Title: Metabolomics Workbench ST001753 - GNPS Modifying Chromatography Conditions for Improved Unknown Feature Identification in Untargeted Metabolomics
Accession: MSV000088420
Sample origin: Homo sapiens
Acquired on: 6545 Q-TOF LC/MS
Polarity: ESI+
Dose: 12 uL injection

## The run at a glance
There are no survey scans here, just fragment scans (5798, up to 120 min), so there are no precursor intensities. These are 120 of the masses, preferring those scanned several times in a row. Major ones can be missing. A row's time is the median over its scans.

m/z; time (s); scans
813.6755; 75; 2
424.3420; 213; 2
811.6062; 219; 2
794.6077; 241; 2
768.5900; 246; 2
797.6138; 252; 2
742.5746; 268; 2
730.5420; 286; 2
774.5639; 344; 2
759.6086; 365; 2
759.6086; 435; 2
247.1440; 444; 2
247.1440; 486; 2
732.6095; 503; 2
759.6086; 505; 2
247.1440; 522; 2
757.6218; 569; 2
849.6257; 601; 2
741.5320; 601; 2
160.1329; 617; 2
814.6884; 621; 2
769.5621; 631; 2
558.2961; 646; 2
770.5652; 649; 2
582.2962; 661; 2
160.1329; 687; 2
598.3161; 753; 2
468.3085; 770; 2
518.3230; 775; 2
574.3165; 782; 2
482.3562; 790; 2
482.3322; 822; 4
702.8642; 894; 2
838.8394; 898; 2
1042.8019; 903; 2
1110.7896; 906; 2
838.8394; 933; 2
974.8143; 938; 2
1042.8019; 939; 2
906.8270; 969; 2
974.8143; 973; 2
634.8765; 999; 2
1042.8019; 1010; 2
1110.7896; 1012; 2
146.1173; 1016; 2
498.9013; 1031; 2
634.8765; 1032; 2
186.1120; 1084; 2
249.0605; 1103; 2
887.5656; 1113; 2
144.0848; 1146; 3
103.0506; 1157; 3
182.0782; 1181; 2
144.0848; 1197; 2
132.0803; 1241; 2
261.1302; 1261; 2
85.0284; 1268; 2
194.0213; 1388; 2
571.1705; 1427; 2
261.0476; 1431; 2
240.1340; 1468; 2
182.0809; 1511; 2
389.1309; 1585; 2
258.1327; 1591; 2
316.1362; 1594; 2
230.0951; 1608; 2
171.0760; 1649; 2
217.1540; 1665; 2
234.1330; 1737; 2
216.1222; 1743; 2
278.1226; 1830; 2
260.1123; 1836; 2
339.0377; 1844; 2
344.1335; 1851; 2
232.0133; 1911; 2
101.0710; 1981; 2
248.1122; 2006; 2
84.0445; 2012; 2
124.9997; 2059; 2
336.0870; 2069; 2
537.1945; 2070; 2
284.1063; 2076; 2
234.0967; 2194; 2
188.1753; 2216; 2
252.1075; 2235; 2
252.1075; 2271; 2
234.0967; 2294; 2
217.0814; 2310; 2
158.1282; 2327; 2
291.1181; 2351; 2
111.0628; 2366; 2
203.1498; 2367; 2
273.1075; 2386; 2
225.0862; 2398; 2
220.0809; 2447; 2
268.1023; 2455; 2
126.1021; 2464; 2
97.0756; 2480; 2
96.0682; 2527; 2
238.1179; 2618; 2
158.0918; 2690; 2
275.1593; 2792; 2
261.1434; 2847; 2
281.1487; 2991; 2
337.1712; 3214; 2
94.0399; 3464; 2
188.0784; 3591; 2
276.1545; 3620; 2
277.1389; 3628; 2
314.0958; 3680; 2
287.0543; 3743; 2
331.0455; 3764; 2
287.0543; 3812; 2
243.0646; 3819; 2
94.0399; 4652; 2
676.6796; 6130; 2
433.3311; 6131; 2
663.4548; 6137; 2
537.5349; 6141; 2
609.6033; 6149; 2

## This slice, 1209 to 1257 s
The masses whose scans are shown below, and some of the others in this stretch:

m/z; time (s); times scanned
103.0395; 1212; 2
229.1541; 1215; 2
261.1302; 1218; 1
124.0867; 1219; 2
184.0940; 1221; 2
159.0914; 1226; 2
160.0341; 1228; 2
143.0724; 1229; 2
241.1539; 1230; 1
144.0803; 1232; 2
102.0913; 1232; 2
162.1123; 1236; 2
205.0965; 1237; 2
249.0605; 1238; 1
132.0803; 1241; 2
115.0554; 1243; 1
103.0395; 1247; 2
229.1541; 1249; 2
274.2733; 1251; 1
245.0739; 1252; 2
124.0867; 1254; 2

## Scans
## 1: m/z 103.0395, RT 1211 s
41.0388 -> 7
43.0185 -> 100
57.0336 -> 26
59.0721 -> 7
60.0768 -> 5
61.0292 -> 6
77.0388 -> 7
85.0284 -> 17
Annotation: Tentatively Acetoacetic acid, CC(=O)CC(=O)O (C4H6O3, [M+H]+).
Candidates for C4H6O3 [M+H]+, with the chance of each: Acetoacetic acid, CC(=O)CC(=O)O, p=0.61; something else, p=0.39
Fragment ions: 41.0388 = C3H5+; 43.0185 = C2H3O+; 57.0336 = C3H5O+; 61.0292 = C2H5O2+; 85.0284 = C4H5O2+

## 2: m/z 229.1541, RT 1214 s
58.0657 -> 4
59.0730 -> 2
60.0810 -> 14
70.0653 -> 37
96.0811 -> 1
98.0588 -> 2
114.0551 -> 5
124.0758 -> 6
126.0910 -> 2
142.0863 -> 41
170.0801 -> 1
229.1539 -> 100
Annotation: [M]+ of C11H21N2O3, probably Tmap, CC(C(=O)N1CCCC1C(=O)[O-])[N+](C)(C)C. Likely class: Carboxylic acids and derivatives.
Candidates for C11H20N2O3 [M]+, with the chance of each: Tmap, CC(C(=O)N1CCCC1C(=O)[O-])[N+](C)(C)C, p=0.70; something else, p=0.30
Fragment ions: 58.0657 = C3H8N+; 60.0810 = C3H10N+ protonated trimethylamine; 70.0653 = C4H8N+ pyrrolinium (proline/pyrrolidine immonium); 114.0551 = C5H8NO2+; 124.0758 = C7H10NO+; 126.0910 = C7H12NO+; 142.0863 = C7H12NO2+; 229.1539 = C11H21N2O3+ precursor

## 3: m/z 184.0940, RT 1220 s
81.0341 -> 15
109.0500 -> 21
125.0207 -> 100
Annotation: Likely formula C7H15NO3 ([M+Na]+, ion C7H15NNaO3+). Likely class: Organonitrogen compounds. This ion alone may not settle the call.
Fragment ions: 81.0341 = C5H5O+; 125.0207 = C4H6NaO3+

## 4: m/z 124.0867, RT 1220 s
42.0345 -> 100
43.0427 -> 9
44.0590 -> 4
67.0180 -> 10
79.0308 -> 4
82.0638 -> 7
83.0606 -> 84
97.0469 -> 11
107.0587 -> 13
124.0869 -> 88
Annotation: The ion is C6H10N3+. A better scan would help confirm this.
Fragment ions: 42.0345 = C2H4N+; 83.0606 = C4H7N2+; 124.0869 = C6H10N3+ precursor

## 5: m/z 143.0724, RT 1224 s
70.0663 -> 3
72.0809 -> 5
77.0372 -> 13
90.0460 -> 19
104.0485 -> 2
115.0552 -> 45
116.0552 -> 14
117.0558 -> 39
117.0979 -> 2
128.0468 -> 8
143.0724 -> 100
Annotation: Small ions: 115.0552 C9H7+. No confident formula. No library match.

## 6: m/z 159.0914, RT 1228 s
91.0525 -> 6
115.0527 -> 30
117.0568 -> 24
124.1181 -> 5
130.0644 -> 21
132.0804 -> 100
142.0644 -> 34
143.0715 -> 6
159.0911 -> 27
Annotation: Likely formula C10H10N2 ([M+H]+, ion C10H11N2+).
Candidates for C10H10N2 [M+H]+, with the chance of each: 1,2,3,4-tetrahydropyrrolo[2,3-b]indole, c1ccc2c3c([nH]c2c1)NCC3, p=0.15; something else, p=0.85
Fragment ions: 117.0568 = C8H7N+•; 130.0644 = C9H8N+; 132.0804 = C9H10N+; 142.0644 = C10H8N+; 159.0911 = C10H11N2+ precursor

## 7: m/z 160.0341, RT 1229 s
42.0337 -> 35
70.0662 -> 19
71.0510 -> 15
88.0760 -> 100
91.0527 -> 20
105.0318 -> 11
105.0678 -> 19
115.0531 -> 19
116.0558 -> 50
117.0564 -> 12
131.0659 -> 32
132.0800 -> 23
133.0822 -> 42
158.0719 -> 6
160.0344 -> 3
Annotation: No confident formula. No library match.

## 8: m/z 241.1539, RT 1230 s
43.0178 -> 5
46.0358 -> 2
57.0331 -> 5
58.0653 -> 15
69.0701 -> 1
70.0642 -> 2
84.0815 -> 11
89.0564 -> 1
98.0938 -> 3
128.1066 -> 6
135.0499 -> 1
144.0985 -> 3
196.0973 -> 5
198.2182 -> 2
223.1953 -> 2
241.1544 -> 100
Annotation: The ion is C12H21N2O3+. Likely class: Carboxylic acids and derivatives.
Fragment ions: 43.0178 = C2H3O+; 57.0331 = C3H5O+; 58.0653 = C3H8N+; 69.0701 = C5H9+; 70.0642 = C4H8N+; 84.0815 = C5H10N+; 128.1066 = C7H14NO+; 196.0973 = C10H14NO3+; 241.1544 = C12H21N2O3+ precursor

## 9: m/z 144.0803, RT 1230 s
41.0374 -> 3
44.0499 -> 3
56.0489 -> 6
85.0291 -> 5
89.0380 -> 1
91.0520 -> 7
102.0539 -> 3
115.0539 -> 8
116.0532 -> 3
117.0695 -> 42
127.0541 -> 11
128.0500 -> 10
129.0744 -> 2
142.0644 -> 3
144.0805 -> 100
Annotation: The ion is C10H10N+.
Fragment ions: 44.0499 = C2H6N+; 56.0489 = C3H6N+; 115.0539 = C9H7+; 117.0695 = C9H9+; 127.0541 = C10H7+; 128.0500 = C9H6N+; 144.0805 = C10H10N+ precursor

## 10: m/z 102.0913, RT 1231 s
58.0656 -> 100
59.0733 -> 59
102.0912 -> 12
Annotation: Likely Glycine betaine aldehyde, C[N+](C)(C)CC=O or a close isomer (C5H12NO, [M]+).
Candidates for C5H12NO [M]+, with the chance of each: Glycine betaine aldehyde, C[N+](C)(C)CC=O, p=0.47; something else, p=0.53
Fragment ions: 58.0656 = C3H8N+; 102.0912 = C5H12NO+ precursor

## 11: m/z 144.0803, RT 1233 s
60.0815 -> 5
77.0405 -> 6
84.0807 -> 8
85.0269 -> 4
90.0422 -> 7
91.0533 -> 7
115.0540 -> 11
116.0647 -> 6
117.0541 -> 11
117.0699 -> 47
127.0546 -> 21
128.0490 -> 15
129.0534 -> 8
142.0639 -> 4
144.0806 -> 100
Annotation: The ion is C10H10N+. Possibly formed in the source.
Fragment ions: 91.0533 = C7H7+; 115.0540 = C9H7+; 117.0699 = C9H9+; 127.0546 = C10H7+; 128.0490 = C9H6N+; 144.0806 = C10H10N+ precursor

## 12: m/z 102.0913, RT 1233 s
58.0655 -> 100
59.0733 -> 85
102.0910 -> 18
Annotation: The ion is C5H12NO+. Possibly formed in the source.
Fragment ions: 58.0655 = C3H8N+; 102.0910 = C5H12NO+ precursor

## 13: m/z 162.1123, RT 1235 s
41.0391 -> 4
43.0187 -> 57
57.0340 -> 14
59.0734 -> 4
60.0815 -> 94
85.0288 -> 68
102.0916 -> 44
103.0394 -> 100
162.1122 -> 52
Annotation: The ion is C7H16NO3+. Likely class: Organonitrogen compounds.
Fragment ions: 43.0187 = C2H3O+; 57.0340 = C3H5O+; 60.0815 = C3H10N+; 85.0288 = C4H5O2+; 102.0916 = C5H12NO+; 103.0394 = C4H7O3+; 162.1122 = C7H16NO3+ precursor

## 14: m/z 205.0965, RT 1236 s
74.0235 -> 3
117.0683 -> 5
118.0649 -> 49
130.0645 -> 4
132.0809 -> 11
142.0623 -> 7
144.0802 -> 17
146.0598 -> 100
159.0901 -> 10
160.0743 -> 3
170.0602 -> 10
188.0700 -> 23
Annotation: [M+H]+ of Tryptophan (C11H12N2O2); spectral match. NC(Cc1c[nH]c2ccccc12)C(=O)O. (Indoles and derivatives).
Fragment ions: 74.0235 = C2H4NO2+; 118.0649 = C8H8N+; 130.0645 = C9H8N+ indolylmethyl (quinolinium); 132.0809 = C9H10N+; 144.0802 = C10H10N+; 146.0598 = C9H8NO+; 170.0602 = C11H8NO+; 188.0700 = C11H10NO2+

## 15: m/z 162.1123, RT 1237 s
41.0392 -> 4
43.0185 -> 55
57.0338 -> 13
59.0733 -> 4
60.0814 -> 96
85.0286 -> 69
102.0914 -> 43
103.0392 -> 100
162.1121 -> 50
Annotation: The ion is C7H16NO3+. Likely class: Organonitrogen compounds.
Fragment ions: 43.0185 = C2H3O+; 57.0338 = C3H5O+; 60.0814 = C3H10N+; 85.0286 = C4H5O2+; 102.0914 = C5H12NO+; 103.0392 = C4H7O3+; 162.1121 = C7H16NO3+ precursor

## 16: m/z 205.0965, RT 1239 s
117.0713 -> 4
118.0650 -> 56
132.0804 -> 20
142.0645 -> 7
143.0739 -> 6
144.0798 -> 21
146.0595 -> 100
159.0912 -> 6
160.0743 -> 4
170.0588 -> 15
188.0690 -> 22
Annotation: Level 2: Tryptophan | C11H12N2O2 | [M+H]+ | NC(Cc1c[nH]c2ccccc12)C(=O)O. Belongs to Indoles and derivatives.
Fragment ions: 118.0650 = C8H8N+; 132.0804 = C9H10N+; 142.0645 = C10H8N+; 144.0798 = C10H10N+; 146.0595 = C9H8NO+; 159.0912 = C10H11N2+ tryptophan immonium; 170.0588 = C11H8NO+

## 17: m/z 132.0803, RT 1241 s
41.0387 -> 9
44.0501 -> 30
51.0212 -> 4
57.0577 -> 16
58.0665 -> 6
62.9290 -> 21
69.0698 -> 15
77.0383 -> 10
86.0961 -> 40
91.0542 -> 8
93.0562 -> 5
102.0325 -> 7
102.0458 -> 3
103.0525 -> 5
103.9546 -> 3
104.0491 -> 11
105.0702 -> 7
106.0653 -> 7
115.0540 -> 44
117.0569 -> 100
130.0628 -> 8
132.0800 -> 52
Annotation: The ion is C9H10N+. Likely class: Indoles and derivatives.
Fragment ions: 41.0387 = C3H5+; 44.0501 = C2H6N+; 77.0383 = C6H5+; 91.0542 = C7H7+; 104.0491 = C7H6N+; 105.0702 = C8H9+; 106.0653 = C7H8N+; 115.0540 = C9H7+; 117.0569 = C8H7N+•; 132.0800 = C9H10N+ precursor

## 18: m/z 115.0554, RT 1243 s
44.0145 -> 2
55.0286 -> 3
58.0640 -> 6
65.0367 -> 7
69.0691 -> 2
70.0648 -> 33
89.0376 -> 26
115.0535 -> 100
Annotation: Small ions: 69.0691 C5H9+. No confident formula. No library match.

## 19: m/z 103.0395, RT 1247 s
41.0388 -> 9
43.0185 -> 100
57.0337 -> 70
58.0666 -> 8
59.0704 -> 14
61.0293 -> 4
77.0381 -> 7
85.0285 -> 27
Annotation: Tentatively Acetoacetic acid, CC(=O)CC(=O)O (C4H6O3, [M+H]+).
Candidates for C4H6O3 [M+H]+, with the chance of each: Acetoacetic acid, CC(=O)CC(=O)O, p=0.61; something else, p=0.39
Fragment ions: 41.0388 = C3H5+; 43.0185 = C2H3O+; 57.0337 = C3H5O+; 61.0293 = C2H5O2+; 85.0285 = C4H5O2+

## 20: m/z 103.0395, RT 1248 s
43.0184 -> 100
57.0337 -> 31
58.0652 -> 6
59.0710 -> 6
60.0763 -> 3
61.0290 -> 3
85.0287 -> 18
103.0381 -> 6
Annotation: The ion is C4H7O3+.
Fragment ions: 43.0184 = C2H3O+; 57.0337 = C3H5O+; 85.0287 = C4H5O2+; 103.0381 = C4H7O3+ precursor

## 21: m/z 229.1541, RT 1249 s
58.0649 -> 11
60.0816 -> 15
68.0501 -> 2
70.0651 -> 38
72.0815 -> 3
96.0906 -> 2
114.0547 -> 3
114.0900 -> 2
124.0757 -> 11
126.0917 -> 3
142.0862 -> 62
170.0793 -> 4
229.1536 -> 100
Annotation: Tentatively Tmap, CC(C(=O)N1CCCC1C(=O)[O-])[N+](C)(C)C (C11H21N2O3, [M]+). Likely class: Carboxylic acids and derivatives.
Candidates for C11H20N2O3 [M]+, with the chance of each: Tmap, CC(C(=O)N1CCCC1C(=O)[O-])[N+](C)(C)C, p=0.70; something else, p=0.30
Fragment ions: 58.0649 = C3H8N+; 60.0816 = C3H10N+; 70.0651 = C4H8N+; 72.0815 = C4H10N+; 114.0547 = C5H8NO2+; 124.0757 = C7H10NO+; 126.0917 = C7H12NO+; 142.0862 = C7H12NO2+; 229.1536 = C11H21N2O3+ precursor

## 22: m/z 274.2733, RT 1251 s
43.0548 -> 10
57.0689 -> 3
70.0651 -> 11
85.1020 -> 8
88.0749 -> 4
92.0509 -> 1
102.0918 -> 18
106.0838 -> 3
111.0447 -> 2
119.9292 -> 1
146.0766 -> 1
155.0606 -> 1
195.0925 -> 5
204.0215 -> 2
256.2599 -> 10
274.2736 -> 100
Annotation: [M+H]+ of C16H35NO2; a weak lead is Lauryldiethanolamine, CCCCCCCCCCCCN(CCO)CCO or something close to it.
Candidates, with the chance of each: Lauryldiethanolamine, CCCCCCCCCCCCN(CCO)CCO as [M+H]+, p=0.39; Palmitic acid, CCCCCCCCCCCCCCCC(=O)O as [M+NH4]+, p=0.05; something else, p=0.56
Fragment ions: 43.0548 = C3H7+; 57.0689 = C4H9+; 70.0651 = C4H8N+; 85.1020 = C6H13+; 88.0749 = C4H10NO+; 102.0918 = C5H12NO+; 274.2736 = C16H36NO2+ precursor

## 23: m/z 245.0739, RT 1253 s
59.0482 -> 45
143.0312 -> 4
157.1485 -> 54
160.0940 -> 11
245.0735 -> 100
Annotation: Best ion formula, uncertain: C7H14N2NaO6+. A better scan would help confirm this.

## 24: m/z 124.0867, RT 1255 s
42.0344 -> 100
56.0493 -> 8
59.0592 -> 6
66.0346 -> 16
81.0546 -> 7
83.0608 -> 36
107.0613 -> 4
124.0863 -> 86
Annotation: The ion is C6H10N3+.
Fragment ions: 42.0344 = C2H4N+; 56.0493 = C3H6N+; 66.0346 = C4H4N+; 83.0608 = C4H7N2+; 124.0863 = C6H10N3+ precursor

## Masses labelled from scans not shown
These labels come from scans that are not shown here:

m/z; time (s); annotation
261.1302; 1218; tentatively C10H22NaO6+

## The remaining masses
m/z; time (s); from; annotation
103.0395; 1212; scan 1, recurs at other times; tentatively Acetoacetic acid, C4H6O3 [M+H]+ (perhaps background, or a peak's tail)
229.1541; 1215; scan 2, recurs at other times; likely Tmap, C11H21N2O3 [M]+ (perhaps background, or a peak's tail)
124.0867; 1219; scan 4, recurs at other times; probably C6H10N3+ (perhaps background, or a peak's tail)
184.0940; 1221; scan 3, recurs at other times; probably C7H15NO3 [M+Na]+ (perhaps background, or a peak's tail)
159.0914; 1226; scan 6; probably C10H10N2 [M+H]+
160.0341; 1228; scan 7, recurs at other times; unknown (perhaps background, or a peak's tail)
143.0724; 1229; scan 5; unknown
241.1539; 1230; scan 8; C12H21N2O3+
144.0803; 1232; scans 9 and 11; C10H10N+
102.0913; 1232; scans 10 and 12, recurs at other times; likely Glycine betaine aldehyde or an isomer, C5H12NO [M]+ (perhaps background, or a peak's tail)
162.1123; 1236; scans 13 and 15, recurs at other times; C7H16NO3+ (perhaps background, or a peak's tail)
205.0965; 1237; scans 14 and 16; putatively Tryptophan, C11H12N2O2 [M+H]+
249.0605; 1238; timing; probably [M+2Na-H]+ of the molecule that gives 205.0965 (putatively Tryptophan)
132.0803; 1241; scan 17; C9H10N+
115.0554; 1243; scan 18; unknown
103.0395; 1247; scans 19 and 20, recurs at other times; tentatively Acetoacetic acid, C4H6O3 [M+H]+ (perhaps background, or a peak's tail)
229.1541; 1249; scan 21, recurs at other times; tentatively Tmap, C11H21N2O3 [M]+ (perhaps background, or a peak's tail)
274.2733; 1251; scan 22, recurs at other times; tentatively Lauryldiethanolamine or an isomer, C16H35NO2 [M+H]+, usually a lab contaminant (perhaps background, or a peak's tail)
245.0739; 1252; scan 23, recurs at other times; tentatively C7H14N2NaO6+ (perhaps background, or a peak's tail)
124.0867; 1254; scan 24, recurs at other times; C6H10N3+ (perhaps background, or a peak's tail)

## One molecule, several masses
- At 1237 s, 2 masses probably come from one molecule, putatively Tryptophan (C11H12N2O2): 205.0965 [M+H]+ and 249.0605 [M+2Na-H]+.